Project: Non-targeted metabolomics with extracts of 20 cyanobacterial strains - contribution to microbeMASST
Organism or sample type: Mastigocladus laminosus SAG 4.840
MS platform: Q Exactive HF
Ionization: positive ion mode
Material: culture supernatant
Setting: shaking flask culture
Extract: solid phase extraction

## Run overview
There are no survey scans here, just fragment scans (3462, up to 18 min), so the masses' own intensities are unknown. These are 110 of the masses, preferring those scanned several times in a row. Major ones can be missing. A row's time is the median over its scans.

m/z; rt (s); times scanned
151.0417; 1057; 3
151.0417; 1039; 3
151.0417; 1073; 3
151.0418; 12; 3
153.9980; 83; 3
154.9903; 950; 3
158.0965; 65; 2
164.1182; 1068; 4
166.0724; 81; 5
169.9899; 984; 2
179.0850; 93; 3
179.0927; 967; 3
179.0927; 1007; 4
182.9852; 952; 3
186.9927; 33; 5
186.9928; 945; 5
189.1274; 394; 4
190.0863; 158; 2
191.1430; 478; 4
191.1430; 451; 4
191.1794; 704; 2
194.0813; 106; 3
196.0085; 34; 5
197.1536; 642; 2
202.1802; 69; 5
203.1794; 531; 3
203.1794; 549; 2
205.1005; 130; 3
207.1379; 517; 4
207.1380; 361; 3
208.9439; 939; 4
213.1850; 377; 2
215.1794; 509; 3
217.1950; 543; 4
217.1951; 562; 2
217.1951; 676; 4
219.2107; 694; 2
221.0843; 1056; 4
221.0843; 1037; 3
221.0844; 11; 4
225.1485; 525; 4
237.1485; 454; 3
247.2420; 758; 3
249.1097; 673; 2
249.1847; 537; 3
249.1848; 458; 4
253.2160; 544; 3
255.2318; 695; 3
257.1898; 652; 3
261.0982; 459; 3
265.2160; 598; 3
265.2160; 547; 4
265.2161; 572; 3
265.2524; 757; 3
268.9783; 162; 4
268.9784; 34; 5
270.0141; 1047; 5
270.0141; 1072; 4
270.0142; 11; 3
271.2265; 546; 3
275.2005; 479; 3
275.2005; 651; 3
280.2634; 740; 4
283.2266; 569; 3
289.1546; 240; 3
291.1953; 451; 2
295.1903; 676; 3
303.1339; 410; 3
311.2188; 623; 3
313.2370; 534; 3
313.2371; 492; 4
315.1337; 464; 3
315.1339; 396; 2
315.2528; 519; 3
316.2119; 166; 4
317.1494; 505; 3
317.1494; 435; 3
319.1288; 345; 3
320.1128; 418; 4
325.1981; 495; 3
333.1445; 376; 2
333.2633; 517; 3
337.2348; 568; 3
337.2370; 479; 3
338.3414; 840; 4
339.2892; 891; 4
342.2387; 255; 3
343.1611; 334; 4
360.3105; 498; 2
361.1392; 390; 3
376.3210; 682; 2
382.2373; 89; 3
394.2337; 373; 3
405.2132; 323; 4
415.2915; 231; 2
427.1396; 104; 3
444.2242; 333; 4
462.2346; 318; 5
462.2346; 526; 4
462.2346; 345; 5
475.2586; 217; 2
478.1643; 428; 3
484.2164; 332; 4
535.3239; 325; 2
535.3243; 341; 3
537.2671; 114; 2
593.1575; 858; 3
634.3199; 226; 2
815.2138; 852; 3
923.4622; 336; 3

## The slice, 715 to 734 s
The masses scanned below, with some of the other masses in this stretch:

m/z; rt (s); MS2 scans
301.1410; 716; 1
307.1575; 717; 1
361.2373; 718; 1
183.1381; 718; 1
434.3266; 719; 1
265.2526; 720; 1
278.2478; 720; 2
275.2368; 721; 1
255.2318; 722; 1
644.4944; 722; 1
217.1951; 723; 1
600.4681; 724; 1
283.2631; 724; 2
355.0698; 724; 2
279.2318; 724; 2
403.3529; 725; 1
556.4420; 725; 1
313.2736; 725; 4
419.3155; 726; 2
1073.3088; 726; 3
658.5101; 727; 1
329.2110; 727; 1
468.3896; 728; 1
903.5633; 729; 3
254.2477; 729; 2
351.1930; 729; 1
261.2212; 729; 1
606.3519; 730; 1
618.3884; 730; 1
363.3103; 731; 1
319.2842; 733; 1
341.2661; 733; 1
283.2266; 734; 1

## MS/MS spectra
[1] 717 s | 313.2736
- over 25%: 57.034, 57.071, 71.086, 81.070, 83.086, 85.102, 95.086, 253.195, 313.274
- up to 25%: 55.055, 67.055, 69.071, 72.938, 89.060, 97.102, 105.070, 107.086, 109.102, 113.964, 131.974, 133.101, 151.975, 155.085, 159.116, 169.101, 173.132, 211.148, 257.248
Likely the lipid MG 16:0 (C19H38O4, [M+H-H2O]+). Confidence 0.81.
Fragment ions:
  m/z 55.055 C4H7+
  m/z 57.034 C3H5O+
  m/z 57.071 C4H9+
  m/z 67.055 C5H7+
  m/z 69.071 C5H9+
  m/z 71.086 C5H11+
  m/z 81.070 C6H9+
  m/z 83.086 C6H11+
  m/z 85.102 C6H13+
  m/z 95.086 C7H11+
  m/z 97.102 C7H13+
  m/z 105.070 C8H9+
  m/z 107.086 C8H11+
  m/z 109.102 C8H13+
  m/z 133.101 C10H13+
  m/z 159.116 C12H15+
  m/z 257.248 C16H33O2+ (loss of C3H4O)
  m/z 313.274 C19H37O3+ precursor

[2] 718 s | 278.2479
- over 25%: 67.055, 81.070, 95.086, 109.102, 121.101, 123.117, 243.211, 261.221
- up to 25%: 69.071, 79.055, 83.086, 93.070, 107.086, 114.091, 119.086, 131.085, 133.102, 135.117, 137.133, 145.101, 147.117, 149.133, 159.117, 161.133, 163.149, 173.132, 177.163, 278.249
Ion formula C18H32NO+; adduct and structure open. Confidence 0.98. Class: Fatty Acyls.
Fragment ions:
  m/z 67.055 C5H7+
  m/z 69.071 C5H9+
  m/z 79.055 C6H7+
  m/z 81.070 C6H9+
  m/z 83.086 C6H11+
  m/z 93.070 C7H9+
  m/z 95.086 C7H11+
  m/z 107.086 C8H11+
  m/z 109.102 C8H13+
  m/z 114.091 C6H12NO+
  m/z 119.086 C9H11+
  m/z 121.101 C9H13+
  m/z 123.117 C9H15+
  m/z 131.085 C10H11+
  m/z 133.102 C10H13+
  m/z 135.117 C10H15+
  m/z 137.133 C10H17+
  m/z 145.101 C11H13+
  m/z 147.117 C11H15+
  m/z 149.133 C11H17+
  m/z 161.133 C12H17+
  m/z 163.149 C12H19+
  m/z 177.163 C13H21+
  m/z 243.211 C18H27+ (loss of H2O + NH3)
  m/z 261.221 C18H29O+ (loss of NH3)
  m/z 278.249 C18H32NO+ precursor

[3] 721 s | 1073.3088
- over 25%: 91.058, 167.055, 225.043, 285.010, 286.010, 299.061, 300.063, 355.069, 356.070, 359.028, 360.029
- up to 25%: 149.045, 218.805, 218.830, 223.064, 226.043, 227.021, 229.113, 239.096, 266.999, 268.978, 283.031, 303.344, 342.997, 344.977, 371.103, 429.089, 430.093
Likely siloxane background ion. Confidence 0.95.

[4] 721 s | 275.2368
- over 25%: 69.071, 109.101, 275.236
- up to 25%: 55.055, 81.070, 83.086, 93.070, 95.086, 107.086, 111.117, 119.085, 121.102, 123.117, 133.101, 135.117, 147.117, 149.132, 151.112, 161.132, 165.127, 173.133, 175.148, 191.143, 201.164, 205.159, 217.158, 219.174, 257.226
Ion formula C19H31O+; adduct and structure open. Confidence 1.00.
Fragment ions:
  m/z 55.055 C4H7+
  m/z 69.071 C5H9+
  m/z 81.070 C6H9+
  m/z 83.086 C6H11+
  m/z 93.070 C7H9+
  m/z 95.086 C7H11+
  m/z 107.086 C8H11+
  m/z 109.101 C8H13+
  m/z 111.117 C8H15+
  m/z 119.085 C9H11+
  m/z 121.102 C9H13+
  m/z 123.117 C9H15+
  m/z 133.101 C10H13+
  m/z 135.117 C10H15+
  m/z 147.117 C11H15+
  m/z 149.132 C11H17+
  m/z 151.112 C10H15O+
  m/z 161.132 C12H17+
  m/z 173.133 C13H17+
  m/z 175.148 C13H19+
  m/z 191.143 C13H19O+ (loss of C6H12)
  m/z 201.164 C15H21+ (loss of C4H10O)
  m/z 205.159 C14H21O+ (loss of C5H10)
  m/z 219.174 C15H23O+ (loss of C4H8)
  m/z 275.236 C19H31O+ precursor

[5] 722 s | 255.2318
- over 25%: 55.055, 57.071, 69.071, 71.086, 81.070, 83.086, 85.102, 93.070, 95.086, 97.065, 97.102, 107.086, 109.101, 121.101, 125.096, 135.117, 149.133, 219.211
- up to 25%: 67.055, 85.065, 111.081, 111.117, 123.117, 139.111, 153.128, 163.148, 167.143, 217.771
Ion formula C16H31O2+; adduct and structure open. Confidence 1.00.
Fragment ions:
  m/z 55.055 C4H7+
  m/z 57.071 C4H9+
  m/z 67.055 C5H7+
  m/z 69.071 C5H9+
  m/z 71.086 C5H11+
  m/z 81.070 C6H9+
  m/z 83.086 C6H11+
  m/z 85.065 C5H9O+
  m/z 85.102 C6H13+
  m/z 93.070 C7H9+
  m/z 95.086 C7H11+
  m/z 97.065 C6H9O+
  m/z 97.102 C7H13+
  m/z 107.086 C8H11+
  m/z 109.101 C8H13+
  m/z 111.081 C7H11O+
  m/z 111.117 C8H15+
  m/z 121.101 C9H13+
  m/z 123.117 C9H15+
  m/z 125.096 C8H13O+
  m/z 135.117 C10H15+
  m/z 139.111 C9H15O+
  m/z 153.128 C10H17O+
  m/z 167.143 C11H19O+ (loss of C5H12O)
  m/z 219.211 C16H27+ (loss of 2 H2O)

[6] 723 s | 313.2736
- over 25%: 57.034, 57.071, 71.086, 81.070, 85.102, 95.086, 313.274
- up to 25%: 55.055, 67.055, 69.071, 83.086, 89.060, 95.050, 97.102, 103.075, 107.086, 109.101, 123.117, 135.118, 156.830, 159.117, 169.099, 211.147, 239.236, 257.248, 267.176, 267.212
Likely the lipid MG 16:0 (C19H38O4, [M+H-H2O]+). Confidence 0.84.
Fragment ions:
  m/z 55.055 C4H7+
  m/z 57.034 C3H5O+
  m/z 57.071 C4H9+
  m/z 67.055 C5H7+
  m/z 69.071 C5H9+
  m/z 71.086 C5H11+
  m/z 81.070 C6H9+
  m/z 83.086 C6H11+
  m/z 85.102 C6H13+
  m/z 95.050 C6H7O+
  m/z 95.086 C7H11+
  m/z 97.102 C7H13+
  m/z 103.075 C5H11O2+
  m/z 107.086 C8H11+
  m/z 109.101 C8H13+
  m/z 123.117 C9H15+
  m/z 257.248 C16H33O2+ (loss of C3H4O)
  m/z 313.274 C19H37O3+ precursor

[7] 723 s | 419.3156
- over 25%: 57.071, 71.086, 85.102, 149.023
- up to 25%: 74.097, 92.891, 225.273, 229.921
Low-mass fragments fit 149.023 C8H5O3+, 85.102 C6H13+, 74.097 C4H12N+.

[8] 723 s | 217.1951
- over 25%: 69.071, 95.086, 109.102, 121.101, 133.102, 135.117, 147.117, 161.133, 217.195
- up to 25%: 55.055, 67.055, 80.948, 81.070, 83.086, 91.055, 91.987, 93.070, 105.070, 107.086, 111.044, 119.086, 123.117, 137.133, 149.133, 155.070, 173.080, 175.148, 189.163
Ion formula C16H25+; adduct and structure open. Confidence 1.00.
Fragment ions:
  m/z 55.055 C4H7+
  m/z 67.055 C5H7+
  m/z 69.071 C5H9+
  m/z 81.070 C6H9+
  m/z 83.086 C6H11+
  m/z 91.055 C7H7+
  m/z 93.070 C7H9+
  m/z 95.086 C7H11+
  m/z 105.070 C8H9+
  m/z 107.086 C8H11+
  m/z 109.102 C8H13+
  m/z 119.086 C9H11+ (loss of C7H14)
  m/z 121.101 C9H13+ (loss of C7H12)
  m/z 123.117 C9H15+ (loss of C7H10)
  m/z 133.102 C10H13+ (loss of C6H12)
  m/z 135.117 C10H15+ (loss of C6H10)
  m/z 137.133 C10H17+ (loss of C6H8)
  m/z 147.117 C11H15+ (loss of C5H10)
  m/z 149.133 C11H17+ (loss of C5H8)
  m/z 161.133 C12H17+ (loss of C4H8)
  m/z 189.163 C14H21+ (loss of C2H4)
  m/z 217.195 C16H25+ precursor

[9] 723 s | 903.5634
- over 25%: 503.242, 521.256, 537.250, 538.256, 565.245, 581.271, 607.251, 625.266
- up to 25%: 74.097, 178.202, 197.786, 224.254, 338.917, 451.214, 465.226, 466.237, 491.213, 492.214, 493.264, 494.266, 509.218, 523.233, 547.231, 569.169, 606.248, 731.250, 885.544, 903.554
[M+H]+ of C55H74N4O7; a weak lead is C=Cc1c(C)c2cc3nc(c4c5nc(cc6[nH]c(cc1[nH]2)c(C)c6CC)C(C)=C5C(=O)OC4(O)C(=O)OC)C(CCC(=O)OCC=C(C)CCCC(C)CCCC(C)CCCC(C)C)C3C or something close to it. Confidence 0.60.
Fragment ions:
  m/z 74.097 C4H12N+
  m/z 465.226 C26H31N3O5+•
  m/z 491.213 C35H27N2O+
  m/z 492.214 C27H30N3O6+
  m/z 493.264 C36H33N2+
  m/z 494.266 C28H36N3O5+
  m/z 503.242 C29H33N3O5+•
  m/z 523.233 C28H33N3O7+•
  m/z 537.250 C32H33N4O4+
  m/z 538.256 C29H36N3O7+
  m/z 565.245 C33H33N4O5+
  m/z 625.266 C35H37N4O7+

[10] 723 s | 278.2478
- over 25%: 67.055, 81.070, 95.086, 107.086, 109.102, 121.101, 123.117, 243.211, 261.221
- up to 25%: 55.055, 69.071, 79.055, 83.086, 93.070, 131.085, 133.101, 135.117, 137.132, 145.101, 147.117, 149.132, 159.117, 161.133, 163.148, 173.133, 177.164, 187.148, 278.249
Ion formula C18H32NO+; adduct and structure open. Confidence 0.98.
Fragment ions:
  m/z 55.055 C4H7+
  m/z 67.055 C5H7+
  m/z 69.071 C5H9+
  m/z 79.055 C6H7+
  m/z 81.070 C6H9+
  m/z 83.086 C6H11+
  m/z 93.070 C7H9+
  m/z 95.086 C7H11+
  m/z 107.086 C8H11+
  m/z 109.102 C8H13+
  m/z 121.101 C9H13+
  m/z 123.117 C9H15+
  m/z 131.085 C10H11+
  m/z 133.101 C10H13+
  m/z 135.117 C10H15+
  m/z 137.132 C10H17+
  m/z 145.101 C11H13+
  m/z 147.117 C11H15+
  m/z 149.132 C11H17+
  m/z 161.133 C12H17+
  m/z 163.148 C12H19+
  m/z 177.164 C13H21+
  m/z 243.211 C18H27+ (loss of H2O + NH3)
  m/z 261.221 C18H29O+ (loss of NH3)
  m/z 278.249 C18H32NO+ precursor

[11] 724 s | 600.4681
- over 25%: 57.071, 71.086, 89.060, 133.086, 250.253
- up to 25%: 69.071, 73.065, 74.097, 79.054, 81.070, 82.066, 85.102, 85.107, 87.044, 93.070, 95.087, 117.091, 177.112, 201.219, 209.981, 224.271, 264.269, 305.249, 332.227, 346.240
Ion formula C30H66NO10+; adduct and structure open. Confidence 1.00.
Fragment ions:
  m/z 57.071 C4H9+
  m/z 69.071 C5H9+
  m/z 71.086 C5H11+
  m/z 81.070 C6H9+
  m/z 85.102 C6H13+
  m/z 87.044 C4H7O2+
  m/z 89.060 C4H9O2+
  m/z 95.087 C7H11+
  m/z 117.091 C6H13O2+
  m/z 133.086 C6H13O3+
  m/z 177.112 C8H17O4+
  m/z 250.253 C17H32N+
  m/z 264.269 C18H34N+

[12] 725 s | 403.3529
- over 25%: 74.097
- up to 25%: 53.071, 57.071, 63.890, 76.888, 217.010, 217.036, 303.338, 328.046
Low-mass fragments fit 74.097 C4H12N+. Tentative formulas, best first: C22H47N2O4+ 0.15.

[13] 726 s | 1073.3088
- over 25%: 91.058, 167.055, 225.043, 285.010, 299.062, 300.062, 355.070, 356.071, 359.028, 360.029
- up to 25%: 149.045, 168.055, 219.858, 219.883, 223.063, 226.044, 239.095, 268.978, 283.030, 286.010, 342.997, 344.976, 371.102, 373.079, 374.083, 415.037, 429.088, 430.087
Likely siloxane background ion. Confidence 0.95.

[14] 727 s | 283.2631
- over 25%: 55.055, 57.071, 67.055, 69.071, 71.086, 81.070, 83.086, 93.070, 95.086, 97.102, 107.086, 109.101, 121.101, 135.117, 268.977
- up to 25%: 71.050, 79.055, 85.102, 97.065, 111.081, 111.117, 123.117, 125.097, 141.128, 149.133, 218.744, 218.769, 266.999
Ion formula C18H35O2+; adduct and structure open. Confidence 1.00. Class: Fatty Acyls.
Fragment ions:
  m/z 55.055 C4H7+
  m/z 57.071 C4H9+
  m/z 67.055 C5H7+
  m/z 69.071 C5H9+
  m/z 71.050 C4H7O+
  m/z 71.086 C5H11+
  m/z 79.055 C6H7+
  m/z 81.070 C6H9+
  m/z 83.086 C6H11+
  m/z 85.102 C6H13+
  m/z 93.070 C7H9+
  m/z 95.086 C7H11+
  m/z 97.065 C6H9O+
  m/z 97.102 C7H13+
  m/z 107.086 C8H11+
  m/z 109.101 C8H13+
  m/z 111.081 C7H11O+
  m/z 111.117 C8H15+
  m/z 121.101 C9H13+
  m/z 123.117 C9H15+
  m/z 125.097 C8H13O+
  m/z 135.117 C10H15+
  m/z 141.128 C9H17O+
  m/z 149.133 C11H17+

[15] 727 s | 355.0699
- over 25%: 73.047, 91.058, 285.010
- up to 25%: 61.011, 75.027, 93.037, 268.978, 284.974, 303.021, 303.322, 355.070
Likely siloxane background ion. Confidence 0.95.

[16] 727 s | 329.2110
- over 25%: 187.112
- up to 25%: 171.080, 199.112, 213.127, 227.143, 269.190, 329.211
Ion formula C21H29O3+; adduct and structure open. Confidence 1.00. Class: Prenol lipids.
Fragment ions:
  m/z 171.080 C12H11O+
  m/z 187.112 C13H15O+
  m/z 199.112 C14H15O+
  m/z 213.127 C15H17O+
  m/z 227.143 C16H19O+
  m/z 269.190 C19H25O+ (loss of C2H4O2)
  m/z 329.211 C21H29O3+ precursor

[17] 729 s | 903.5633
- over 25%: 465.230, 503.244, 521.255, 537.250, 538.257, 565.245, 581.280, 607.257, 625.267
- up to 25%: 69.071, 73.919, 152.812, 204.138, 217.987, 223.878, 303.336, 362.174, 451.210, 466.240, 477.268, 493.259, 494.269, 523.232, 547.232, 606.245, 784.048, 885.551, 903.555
[M+H]+ of C55H74N4O7; a weak lead is C=Cc1c(C)c2cc3nc(c4c5nc(cc6[nH]c(cc1[nH]2)c(C)c6CC)C(C)=C5C(=O)OC4(O)C(=O)OC)C(CCC(=O)OCC=C(C)CCCC(C)CCCC(C)CCCC(C)C)C3C or something close to it. Confidence 0.60.
Fragment ions:
  m/z 69.071 C5H9+
  m/z 204.138 C13H18NO+
  m/z 451.210 C25H29N3O5+•
  m/z 465.230 C29H29N4O2+
  m/z 466.240 C31H32NO3+
  m/z 493.259 C30H37O6+
  m/z 503.244 C31H35O6+
  m/z 523.232 C28H33N3O7+•
  m/z 537.250 C32H33N4O4+
  m/z 538.257 C29H36N3O7+
  m/z 547.232 C30H33N3O7+•
  m/z 565.245 C33H33N4O5+
  m/z 581.280 C36H39NO6+•
  m/z 607.257 C35H35N4O6+
  m/z 625.267 C35H37N4O7+
  m/z 903.555 C55H75N4O7+ precursor

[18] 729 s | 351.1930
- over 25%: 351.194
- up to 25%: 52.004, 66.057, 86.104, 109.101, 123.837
Ion formula C21H28NaO3+; adduct and structure open. Another ion of the same compound would help confirm this.

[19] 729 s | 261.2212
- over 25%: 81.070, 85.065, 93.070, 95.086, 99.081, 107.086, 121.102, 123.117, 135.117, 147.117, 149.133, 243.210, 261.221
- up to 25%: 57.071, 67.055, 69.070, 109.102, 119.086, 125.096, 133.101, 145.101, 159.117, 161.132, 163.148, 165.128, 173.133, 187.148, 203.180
Ion formula C18H29O+; adduct and structure open. Confidence 1.00. Class: Fatty Acyls.
Fragment ions:
  m/z 57.071 C4H9+
  m/z 67.055 C5H7+
  m/z 69.070 C5H9+
  m/z 81.070 C6H9+
  m/z 85.065 C5H9O+
  m/z 93.070 C7H9+
  m/z 95.086 C7H11+
  m/z 99.081 C6H11O+
  m/z 107.086 C8H11+
  m/z 109.102 C8H13+
  m/z 119.086 C9H11+
  m/z 121.102 C9H13+
  m/z 123.117 C9H15+
  m/z 125.096 C8H13O+
  m/z 133.101 C10H13+
  m/z 135.117 C10H15+
  m/z 145.101 C11H13+
  m/z 147.117 C11H15+
  m/z 149.133 C11H17+
  m/z 159.117 C12H15+
  m/z 161.132 C12H17+
  m/z 163.148 C12H19+ (loss of C6H10O)
  m/z 165.128 C11H17O+ (loss of C7H12)
  m/z 173.133 C13H17+ (loss of C5H12O)
  m/z 187.148 C14H19+ (loss of C4H10O)
  m/z 203.180 C15H23+ (loss of C3H6O)
  m/z 261.221 C18H29O+ precursor

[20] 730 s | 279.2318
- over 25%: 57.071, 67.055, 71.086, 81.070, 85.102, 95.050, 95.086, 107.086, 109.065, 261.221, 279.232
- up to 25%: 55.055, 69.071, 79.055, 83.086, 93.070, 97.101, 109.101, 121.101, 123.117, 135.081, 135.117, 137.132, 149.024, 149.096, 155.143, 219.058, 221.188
Ion formula C18H31O2+; adduct and structure open. Confidence 1.00.
Fragment ions:
  m/z 55.055 C4H7+
  m/z 57.071 C4H9+
  m/z 67.055 C5H7+
  m/z 69.071 C5H9+
  m/z 71.086 C5H11+
  m/z 79.055 C6H7+
  m/z 81.070 C6H9+
  m/z 83.086 C6H11+
  m/z 85.102 C6H13+
  m/z 93.070 C7H9+
  m/z 95.050 C6H7O+
  m/z 95.086 C7H11+
  m/z 97.101 C7H13+
  m/z 107.086 C8H11+
  m/z 109.065 C7H9O+
  m/z 109.101 C8H13+
  m/z 121.101 C9H13+
  m/z 123.117 C9H15+
  m/z 135.081 C9H11O+
  m/z 135.117 C10H15+
  m/z 137.132 C10H17+
  m/z 149.096 C10H13O+
  m/z 155.143 C10H19O+
  m/z 261.221 C18H29O+ (loss of H2O)
  m/z 279.232 C18H31O2+ precursor

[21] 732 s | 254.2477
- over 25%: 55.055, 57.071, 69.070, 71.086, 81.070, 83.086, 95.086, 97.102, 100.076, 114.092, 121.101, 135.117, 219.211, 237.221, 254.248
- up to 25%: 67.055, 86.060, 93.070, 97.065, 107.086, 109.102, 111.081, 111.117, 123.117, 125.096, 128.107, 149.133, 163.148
C16H32NO+; most likely C16H31NO as [M+H]+. No structure assigned. Confidence 0.75.
Fragment ions:
  m/z 55.055 C4H7+
  m/z 57.071 C4H9+
  m/z 67.055 C5H7+
  m/z 69.070 C5H9+
  m/z 71.086 C5H11+
  m/z 81.070 C6H9+
  m/z 83.086 C6H11+
  m/z 86.060 C4H8NO+
  m/z 93.070 C7H9+
  m/z 95.086 C7H11+
  m/z 97.065 C6H9O+
  m/z 97.102 C7H13+
  m/z 100.076 C5H10NO+
  m/z 107.086 C8H11+
  m/z 109.102 C8H13+
  m/z 111.081 C7H11O+
  m/z 111.117 C8H15+
  m/z 114.092 C6H12NO+
  m/z 121.101 C9H13+
  m/z 123.117 C9H15+
  m/z 125.096 C8H13O+
  m/z 128.107 C7H14NO+
  m/z 135.117 C10H15+
  m/z 219.211 C16H27+ (loss of H2O + NH3)
  m/z 254.248 C16H32NO+ precursor

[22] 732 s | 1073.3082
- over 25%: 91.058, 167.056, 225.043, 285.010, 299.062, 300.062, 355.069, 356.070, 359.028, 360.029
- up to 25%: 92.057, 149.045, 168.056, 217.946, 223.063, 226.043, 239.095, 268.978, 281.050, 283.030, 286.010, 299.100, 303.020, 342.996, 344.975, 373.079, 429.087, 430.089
Likely siloxane background ion. Confidence 0.95.

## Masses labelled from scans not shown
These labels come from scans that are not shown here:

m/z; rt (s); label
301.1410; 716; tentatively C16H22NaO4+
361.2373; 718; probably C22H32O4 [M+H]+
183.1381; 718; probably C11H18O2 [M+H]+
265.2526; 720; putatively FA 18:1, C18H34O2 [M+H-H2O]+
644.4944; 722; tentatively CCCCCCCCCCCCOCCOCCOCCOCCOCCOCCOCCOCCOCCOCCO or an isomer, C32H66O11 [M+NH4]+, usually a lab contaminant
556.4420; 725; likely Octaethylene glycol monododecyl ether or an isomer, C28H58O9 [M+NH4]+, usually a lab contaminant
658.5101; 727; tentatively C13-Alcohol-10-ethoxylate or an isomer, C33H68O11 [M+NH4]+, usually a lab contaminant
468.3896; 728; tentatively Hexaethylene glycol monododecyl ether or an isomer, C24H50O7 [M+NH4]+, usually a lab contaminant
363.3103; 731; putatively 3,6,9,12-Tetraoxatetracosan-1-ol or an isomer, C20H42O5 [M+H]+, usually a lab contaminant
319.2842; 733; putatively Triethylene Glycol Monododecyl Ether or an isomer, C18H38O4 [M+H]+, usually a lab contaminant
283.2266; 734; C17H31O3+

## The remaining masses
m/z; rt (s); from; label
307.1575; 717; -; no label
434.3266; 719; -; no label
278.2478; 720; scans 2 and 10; C18H32NO+
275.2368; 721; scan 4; C19H31O+
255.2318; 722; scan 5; C16H31O2+
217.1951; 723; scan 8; C16H25+
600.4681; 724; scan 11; C30H66NO10+
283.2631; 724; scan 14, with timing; probably [M+H]+ of the molecule that gives 265.2526 (putatively FA 18:1)
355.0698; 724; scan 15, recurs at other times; probably a siloxane background ion (perhaps background, or a peak's tail)
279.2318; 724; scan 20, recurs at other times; C18H31O2+ (perhaps background, or a peak's tail)
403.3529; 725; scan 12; no label
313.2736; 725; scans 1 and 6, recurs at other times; likely MG 16:0, C19H38O4 [M+H-H2O]+ (perhaps background, or a peak's tail)
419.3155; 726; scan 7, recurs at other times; no label (perhaps background, or a peak's tail)
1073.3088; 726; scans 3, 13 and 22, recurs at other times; probably a siloxane background ion (perhaps background, or a peak's tail)
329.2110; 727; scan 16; C21H29O3+
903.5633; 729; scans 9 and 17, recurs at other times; tentatively C=Cc1c(C)c2cc3nc(c4c5nc(cc6[nH]c(cc1[nH]2)c(C)c6CC)C(C)=C5C(=O)OC4(O)C(=O)OC)C(CCC(=O)OCC=C(C)CCCC(C)CCCC(C)CCCC(C)C)C3C or an isomer, C55H74N4O7 [M+H]+ (perhaps background, or a peak's tail)
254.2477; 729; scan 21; probably C16H31NO [M+H]+
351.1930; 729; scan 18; probably C21H28NaO3+
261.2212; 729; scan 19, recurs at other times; C18H29O+ (perhaps background, or a peak's tail)
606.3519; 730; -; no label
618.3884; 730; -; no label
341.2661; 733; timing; probably [M+Na]+ of the molecule that gives 319.2842 (putatively Triethylene Glycol Monododecyl Ether or an isomer), usually a lab contaminant

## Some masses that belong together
- At 720 s, 2 masses probably come from one molecule, putatively FA 18:1 (C18H34O2): 265.2526 [M+H-H2O]+ and 283.2631 [M+H]+.
- At 733 s, 2 masses probably come from one molecule, putatively Triethylene Glycol Monododecyl Ether or an isomer (C18H38O4), usually a lab contaminant: 319.2842 [M+H]+ and 341.2661 [M+Na]+.